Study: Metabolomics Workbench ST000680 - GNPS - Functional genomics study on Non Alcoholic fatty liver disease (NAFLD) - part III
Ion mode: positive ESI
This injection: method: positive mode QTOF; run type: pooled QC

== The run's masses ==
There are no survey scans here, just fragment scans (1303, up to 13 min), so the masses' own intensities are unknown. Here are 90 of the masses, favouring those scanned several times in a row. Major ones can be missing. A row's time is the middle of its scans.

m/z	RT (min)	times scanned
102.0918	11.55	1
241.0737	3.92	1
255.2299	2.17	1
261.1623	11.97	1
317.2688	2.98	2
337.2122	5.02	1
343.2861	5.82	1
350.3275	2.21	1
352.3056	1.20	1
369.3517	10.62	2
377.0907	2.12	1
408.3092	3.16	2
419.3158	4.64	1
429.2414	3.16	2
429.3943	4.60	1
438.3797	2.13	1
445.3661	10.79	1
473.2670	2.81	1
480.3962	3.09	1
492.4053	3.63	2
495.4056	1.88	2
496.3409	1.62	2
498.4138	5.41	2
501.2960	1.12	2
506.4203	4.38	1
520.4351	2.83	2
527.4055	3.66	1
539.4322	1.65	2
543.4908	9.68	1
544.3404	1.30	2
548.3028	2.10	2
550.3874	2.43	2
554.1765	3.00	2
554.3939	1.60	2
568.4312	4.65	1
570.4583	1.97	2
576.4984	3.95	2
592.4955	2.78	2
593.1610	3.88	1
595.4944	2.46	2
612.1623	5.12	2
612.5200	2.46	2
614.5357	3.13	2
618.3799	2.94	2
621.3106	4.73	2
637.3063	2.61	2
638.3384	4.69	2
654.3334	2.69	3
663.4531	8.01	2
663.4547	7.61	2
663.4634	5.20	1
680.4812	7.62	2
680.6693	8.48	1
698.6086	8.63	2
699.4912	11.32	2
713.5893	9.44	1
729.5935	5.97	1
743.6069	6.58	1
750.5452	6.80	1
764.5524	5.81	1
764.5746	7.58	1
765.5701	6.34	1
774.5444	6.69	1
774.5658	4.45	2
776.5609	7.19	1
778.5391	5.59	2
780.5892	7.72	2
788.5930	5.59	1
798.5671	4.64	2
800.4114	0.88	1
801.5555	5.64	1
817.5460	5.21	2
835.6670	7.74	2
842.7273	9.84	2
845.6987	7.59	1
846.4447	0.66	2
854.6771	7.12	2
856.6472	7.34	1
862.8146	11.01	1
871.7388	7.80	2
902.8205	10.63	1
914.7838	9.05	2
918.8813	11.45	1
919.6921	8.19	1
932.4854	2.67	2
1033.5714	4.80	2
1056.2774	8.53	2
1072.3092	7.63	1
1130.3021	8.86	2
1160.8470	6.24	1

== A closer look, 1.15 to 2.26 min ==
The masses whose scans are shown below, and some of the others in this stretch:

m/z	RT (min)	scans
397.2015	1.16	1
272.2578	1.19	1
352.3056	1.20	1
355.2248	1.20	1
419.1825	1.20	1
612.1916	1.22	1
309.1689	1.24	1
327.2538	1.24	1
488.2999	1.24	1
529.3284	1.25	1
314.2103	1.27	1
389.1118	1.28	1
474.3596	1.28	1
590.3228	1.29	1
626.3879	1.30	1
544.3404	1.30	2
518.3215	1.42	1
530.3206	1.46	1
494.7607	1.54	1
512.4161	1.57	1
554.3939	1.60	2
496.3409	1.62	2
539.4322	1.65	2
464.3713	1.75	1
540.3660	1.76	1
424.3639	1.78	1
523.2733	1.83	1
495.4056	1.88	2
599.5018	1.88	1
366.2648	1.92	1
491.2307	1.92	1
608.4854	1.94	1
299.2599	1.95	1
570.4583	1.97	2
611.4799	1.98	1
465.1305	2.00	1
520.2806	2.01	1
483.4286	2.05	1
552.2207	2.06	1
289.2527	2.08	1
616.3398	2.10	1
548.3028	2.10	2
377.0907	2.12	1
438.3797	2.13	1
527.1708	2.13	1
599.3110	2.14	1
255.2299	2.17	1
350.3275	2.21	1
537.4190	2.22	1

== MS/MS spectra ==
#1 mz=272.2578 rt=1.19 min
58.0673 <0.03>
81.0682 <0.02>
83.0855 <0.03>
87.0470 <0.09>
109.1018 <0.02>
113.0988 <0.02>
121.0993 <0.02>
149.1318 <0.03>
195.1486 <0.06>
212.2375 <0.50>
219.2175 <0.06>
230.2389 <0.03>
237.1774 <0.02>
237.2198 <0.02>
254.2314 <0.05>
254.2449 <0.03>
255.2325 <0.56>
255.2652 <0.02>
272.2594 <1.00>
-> Likely formula C16H33NO2 ([M+H]+, ion C16H34NO2+). A better scan would help confirm this. Confidence 0.86.
Peak formulas, by exact mass:
83.0855 C6H11+
149.1318 C11H17+
212.2375 C14H30N+ loss of C2H4O2
237.2198 C16H29O+ loss of H2O + NH3
255.2325 C16H31O2+ loss of NH3
272.2594 precursor

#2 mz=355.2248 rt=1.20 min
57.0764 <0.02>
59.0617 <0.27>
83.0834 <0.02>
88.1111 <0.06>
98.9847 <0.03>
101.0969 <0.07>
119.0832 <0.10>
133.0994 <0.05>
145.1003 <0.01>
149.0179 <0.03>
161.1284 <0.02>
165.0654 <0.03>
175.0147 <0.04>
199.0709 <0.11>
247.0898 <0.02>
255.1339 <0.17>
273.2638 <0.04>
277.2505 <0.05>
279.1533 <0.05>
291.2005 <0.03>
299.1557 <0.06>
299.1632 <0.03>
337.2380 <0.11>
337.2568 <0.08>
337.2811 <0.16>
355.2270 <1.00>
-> By mass alone: 161.1284 C7H17N2O2+, 88.1111 C5H14N+.

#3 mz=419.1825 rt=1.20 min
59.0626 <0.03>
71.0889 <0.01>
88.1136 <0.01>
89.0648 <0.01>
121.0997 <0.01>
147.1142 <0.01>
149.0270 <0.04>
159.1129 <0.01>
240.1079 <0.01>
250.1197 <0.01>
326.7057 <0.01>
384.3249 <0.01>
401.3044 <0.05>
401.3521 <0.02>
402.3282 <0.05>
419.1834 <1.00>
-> Tentative composition C24H28NaO5+. This ion alone may not settle the call.

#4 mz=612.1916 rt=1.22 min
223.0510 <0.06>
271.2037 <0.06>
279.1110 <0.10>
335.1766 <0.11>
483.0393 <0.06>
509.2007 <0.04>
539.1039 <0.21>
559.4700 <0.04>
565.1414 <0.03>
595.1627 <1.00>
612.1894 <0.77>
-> Tentative formulas, best first: C27H33F2N3O9P+, score 0.20. Mass differences fit NH3 to 595.1627.

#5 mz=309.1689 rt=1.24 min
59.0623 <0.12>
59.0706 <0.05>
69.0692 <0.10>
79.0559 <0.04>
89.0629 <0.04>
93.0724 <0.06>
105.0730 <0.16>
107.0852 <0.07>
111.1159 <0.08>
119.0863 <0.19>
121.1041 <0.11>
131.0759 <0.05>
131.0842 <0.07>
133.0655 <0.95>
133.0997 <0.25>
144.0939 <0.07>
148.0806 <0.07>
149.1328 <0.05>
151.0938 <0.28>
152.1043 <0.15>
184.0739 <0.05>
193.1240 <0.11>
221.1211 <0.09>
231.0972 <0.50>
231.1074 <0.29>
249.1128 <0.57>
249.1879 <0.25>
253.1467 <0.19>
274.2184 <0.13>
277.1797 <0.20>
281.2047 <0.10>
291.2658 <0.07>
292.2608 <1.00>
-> Tentative composition C17H25O5+. This spectrum alone may not be enough to confirm it.

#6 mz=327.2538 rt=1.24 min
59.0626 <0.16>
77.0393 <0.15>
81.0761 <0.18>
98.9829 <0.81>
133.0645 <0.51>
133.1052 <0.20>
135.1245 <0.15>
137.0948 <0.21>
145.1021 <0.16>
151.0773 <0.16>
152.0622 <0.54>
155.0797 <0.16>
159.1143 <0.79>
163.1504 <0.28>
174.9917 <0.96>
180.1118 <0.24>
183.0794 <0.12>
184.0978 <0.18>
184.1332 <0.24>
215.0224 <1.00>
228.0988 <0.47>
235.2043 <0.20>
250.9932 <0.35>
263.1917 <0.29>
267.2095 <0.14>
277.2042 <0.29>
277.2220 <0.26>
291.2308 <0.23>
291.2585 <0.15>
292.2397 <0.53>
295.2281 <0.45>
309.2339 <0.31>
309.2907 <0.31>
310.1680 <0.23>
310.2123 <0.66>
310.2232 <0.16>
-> Tentative composition C19H35O4+. A better scan would help confirm this.

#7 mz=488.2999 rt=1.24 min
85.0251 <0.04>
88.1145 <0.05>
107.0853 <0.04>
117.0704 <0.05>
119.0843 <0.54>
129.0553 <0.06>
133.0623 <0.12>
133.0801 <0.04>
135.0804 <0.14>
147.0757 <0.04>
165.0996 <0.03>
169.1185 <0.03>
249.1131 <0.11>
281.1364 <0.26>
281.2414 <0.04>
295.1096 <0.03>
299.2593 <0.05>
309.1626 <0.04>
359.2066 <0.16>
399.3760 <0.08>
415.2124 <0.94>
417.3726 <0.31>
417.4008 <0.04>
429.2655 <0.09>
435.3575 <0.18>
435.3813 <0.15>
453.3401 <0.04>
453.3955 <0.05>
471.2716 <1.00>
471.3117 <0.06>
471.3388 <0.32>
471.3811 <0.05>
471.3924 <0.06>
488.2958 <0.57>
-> Mass differences fit NH3 to 471.2716. By mass alone: 135.0804 C9H11O+, 129.0553 C6H9O3+.

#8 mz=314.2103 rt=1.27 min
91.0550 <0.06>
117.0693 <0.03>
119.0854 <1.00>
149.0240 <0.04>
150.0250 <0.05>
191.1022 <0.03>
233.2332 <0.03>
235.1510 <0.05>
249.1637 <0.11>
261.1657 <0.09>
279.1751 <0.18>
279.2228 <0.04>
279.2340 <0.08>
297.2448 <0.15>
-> Tentative formulas, best first: C20H28NO2+, score 0.23. By mass alone: 119.0854 C9H11+.

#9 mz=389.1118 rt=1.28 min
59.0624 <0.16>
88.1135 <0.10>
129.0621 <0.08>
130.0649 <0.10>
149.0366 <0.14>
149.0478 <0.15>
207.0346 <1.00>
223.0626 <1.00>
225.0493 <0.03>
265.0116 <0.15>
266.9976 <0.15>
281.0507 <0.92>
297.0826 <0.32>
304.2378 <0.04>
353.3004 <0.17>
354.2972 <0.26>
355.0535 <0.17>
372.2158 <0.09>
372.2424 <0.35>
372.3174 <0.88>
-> Likely siloxane background ion. Confidence 0.95.

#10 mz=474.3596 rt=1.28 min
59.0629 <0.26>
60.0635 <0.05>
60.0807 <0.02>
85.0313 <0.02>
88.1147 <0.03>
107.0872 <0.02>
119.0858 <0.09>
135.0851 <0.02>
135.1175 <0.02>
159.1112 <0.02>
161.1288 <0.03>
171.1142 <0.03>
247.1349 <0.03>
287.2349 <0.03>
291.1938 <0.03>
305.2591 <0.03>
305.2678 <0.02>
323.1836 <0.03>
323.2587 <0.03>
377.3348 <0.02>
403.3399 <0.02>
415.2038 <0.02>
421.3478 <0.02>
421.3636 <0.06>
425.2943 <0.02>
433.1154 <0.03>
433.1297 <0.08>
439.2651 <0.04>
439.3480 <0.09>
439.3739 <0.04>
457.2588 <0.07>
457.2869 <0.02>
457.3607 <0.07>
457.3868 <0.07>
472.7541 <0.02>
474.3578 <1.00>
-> By mass alone: 135.1175 C10H15+, 119.0858 C9H11+, 60.0807 C3H10N+.

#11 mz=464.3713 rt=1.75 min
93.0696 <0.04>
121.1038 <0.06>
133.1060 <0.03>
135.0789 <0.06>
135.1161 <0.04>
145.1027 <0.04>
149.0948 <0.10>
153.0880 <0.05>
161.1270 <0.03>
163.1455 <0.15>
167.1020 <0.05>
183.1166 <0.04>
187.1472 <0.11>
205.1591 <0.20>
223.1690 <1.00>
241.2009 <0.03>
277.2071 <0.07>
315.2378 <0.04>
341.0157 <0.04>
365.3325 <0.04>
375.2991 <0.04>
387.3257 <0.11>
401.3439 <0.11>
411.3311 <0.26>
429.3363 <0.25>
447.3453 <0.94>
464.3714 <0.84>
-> Likely formula C28H46O4 ([M+NH4]+, ion C28H50NO4+). Confidence 0.77.
Peak formulas, by exact mass:
93.0696 C7H9+
135.1161 C10H15+
187.1472 C14H19+
205.1591 C14H21O+
223.1690 C14H23O2+
387.3257 C26H43O2+ loss of C2H7NO2
429.3363 C28H45O3+ loss of H2O + NH3
447.3453 C28H47O4+ loss of NH3
464.3714 precursor

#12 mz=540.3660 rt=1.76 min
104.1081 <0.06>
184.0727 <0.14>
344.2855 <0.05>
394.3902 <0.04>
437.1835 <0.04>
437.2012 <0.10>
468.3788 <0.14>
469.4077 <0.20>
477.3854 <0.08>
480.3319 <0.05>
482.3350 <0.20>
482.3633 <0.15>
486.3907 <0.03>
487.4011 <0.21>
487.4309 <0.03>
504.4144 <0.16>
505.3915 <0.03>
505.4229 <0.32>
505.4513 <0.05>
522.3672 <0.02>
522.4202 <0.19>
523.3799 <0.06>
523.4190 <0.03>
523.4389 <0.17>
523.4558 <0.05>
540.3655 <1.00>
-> Tentative composition C26H55NO8P+.

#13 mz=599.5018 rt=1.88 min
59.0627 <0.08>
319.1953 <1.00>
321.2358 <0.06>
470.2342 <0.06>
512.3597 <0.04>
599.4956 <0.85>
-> Tentative composition C34H67N2O6+. This ion alone may not settle the call.

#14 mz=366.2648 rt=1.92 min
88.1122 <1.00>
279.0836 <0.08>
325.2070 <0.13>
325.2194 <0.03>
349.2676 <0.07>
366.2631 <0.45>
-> Tentative formulas, best first: C21H36NO4+, score 0.36. By mass alone: 88.1122 C5H14N+.

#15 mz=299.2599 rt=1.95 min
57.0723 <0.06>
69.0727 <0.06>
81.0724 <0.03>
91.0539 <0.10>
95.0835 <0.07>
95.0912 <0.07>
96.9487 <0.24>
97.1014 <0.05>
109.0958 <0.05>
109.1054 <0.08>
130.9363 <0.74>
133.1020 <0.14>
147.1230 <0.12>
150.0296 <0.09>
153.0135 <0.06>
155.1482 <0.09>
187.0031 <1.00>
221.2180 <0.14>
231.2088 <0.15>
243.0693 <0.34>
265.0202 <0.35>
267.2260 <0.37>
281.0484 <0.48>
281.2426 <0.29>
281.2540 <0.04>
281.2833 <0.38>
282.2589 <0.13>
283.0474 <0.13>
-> By mass alone: 91.0539 C7H7+.

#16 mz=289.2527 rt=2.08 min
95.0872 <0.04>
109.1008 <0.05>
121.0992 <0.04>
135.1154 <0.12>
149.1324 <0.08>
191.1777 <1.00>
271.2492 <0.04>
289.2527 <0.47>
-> Tentative composition C20H33O+. This spectrum alone may not be enough to confirm it.

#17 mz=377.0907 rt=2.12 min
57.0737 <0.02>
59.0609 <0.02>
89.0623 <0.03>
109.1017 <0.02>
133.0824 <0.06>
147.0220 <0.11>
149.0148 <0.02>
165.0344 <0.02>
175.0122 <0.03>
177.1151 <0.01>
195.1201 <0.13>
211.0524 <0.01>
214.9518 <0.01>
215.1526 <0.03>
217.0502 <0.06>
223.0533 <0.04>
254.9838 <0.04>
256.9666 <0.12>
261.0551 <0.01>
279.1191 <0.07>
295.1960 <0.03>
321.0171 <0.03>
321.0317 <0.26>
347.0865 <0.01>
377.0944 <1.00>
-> By mass alone: 109.1017 C8H13+, 59.0609 C2H7N2+.

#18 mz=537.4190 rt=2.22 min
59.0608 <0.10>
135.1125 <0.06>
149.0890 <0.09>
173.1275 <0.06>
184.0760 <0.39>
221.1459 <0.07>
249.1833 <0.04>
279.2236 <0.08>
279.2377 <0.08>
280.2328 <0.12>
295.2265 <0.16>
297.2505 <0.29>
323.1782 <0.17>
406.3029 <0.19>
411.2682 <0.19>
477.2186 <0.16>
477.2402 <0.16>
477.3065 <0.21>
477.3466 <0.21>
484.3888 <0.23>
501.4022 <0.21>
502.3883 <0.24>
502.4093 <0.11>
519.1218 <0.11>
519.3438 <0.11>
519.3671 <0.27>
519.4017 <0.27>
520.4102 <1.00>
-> By mass alone: 135.1125 C5H15N2O2+, 59.0608 C2H7N2+.

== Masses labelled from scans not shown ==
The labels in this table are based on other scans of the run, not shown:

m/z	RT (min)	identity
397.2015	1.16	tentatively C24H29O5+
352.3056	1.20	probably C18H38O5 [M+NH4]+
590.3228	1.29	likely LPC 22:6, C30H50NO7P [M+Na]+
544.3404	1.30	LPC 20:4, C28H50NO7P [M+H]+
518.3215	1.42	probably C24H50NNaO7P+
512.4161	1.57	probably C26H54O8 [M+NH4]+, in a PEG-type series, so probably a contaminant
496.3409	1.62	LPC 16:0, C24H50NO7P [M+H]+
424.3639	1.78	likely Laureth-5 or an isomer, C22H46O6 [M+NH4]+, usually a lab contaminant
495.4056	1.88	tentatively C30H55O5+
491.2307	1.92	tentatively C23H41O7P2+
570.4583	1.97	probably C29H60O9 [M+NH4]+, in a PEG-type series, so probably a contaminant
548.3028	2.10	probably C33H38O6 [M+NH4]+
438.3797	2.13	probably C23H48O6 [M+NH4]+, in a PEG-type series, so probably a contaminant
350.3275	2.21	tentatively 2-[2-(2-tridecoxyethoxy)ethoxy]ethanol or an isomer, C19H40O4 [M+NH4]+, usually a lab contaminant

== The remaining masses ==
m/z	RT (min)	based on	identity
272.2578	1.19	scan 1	probably C16H33NO2 [M+H]+
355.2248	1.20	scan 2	no label
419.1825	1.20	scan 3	tentatively C24H28NaO5+
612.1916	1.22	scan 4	no label
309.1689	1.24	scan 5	tentatively C17H25O5+
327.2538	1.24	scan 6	tentatively C19H35O4+
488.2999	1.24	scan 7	no label
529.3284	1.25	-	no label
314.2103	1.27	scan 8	no label
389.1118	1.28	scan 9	probably a siloxane background ion
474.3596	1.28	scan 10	no label
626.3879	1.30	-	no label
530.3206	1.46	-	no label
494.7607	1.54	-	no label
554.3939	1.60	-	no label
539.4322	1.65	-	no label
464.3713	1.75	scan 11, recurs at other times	probably C28H46O4 [M+NH4]+ (perhaps background, or a peak's tail)
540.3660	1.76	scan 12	tentatively C26H55NO8P+
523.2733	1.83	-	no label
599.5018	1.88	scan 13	tentatively C34H67N2O6+
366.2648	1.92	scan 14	no label
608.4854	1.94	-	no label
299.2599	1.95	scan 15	no label
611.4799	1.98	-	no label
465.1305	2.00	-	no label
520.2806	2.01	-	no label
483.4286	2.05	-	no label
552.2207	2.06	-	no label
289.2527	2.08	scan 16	tentatively C20H33O+
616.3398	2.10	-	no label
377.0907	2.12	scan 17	no label
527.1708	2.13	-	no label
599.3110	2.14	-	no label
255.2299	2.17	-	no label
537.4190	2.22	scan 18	no label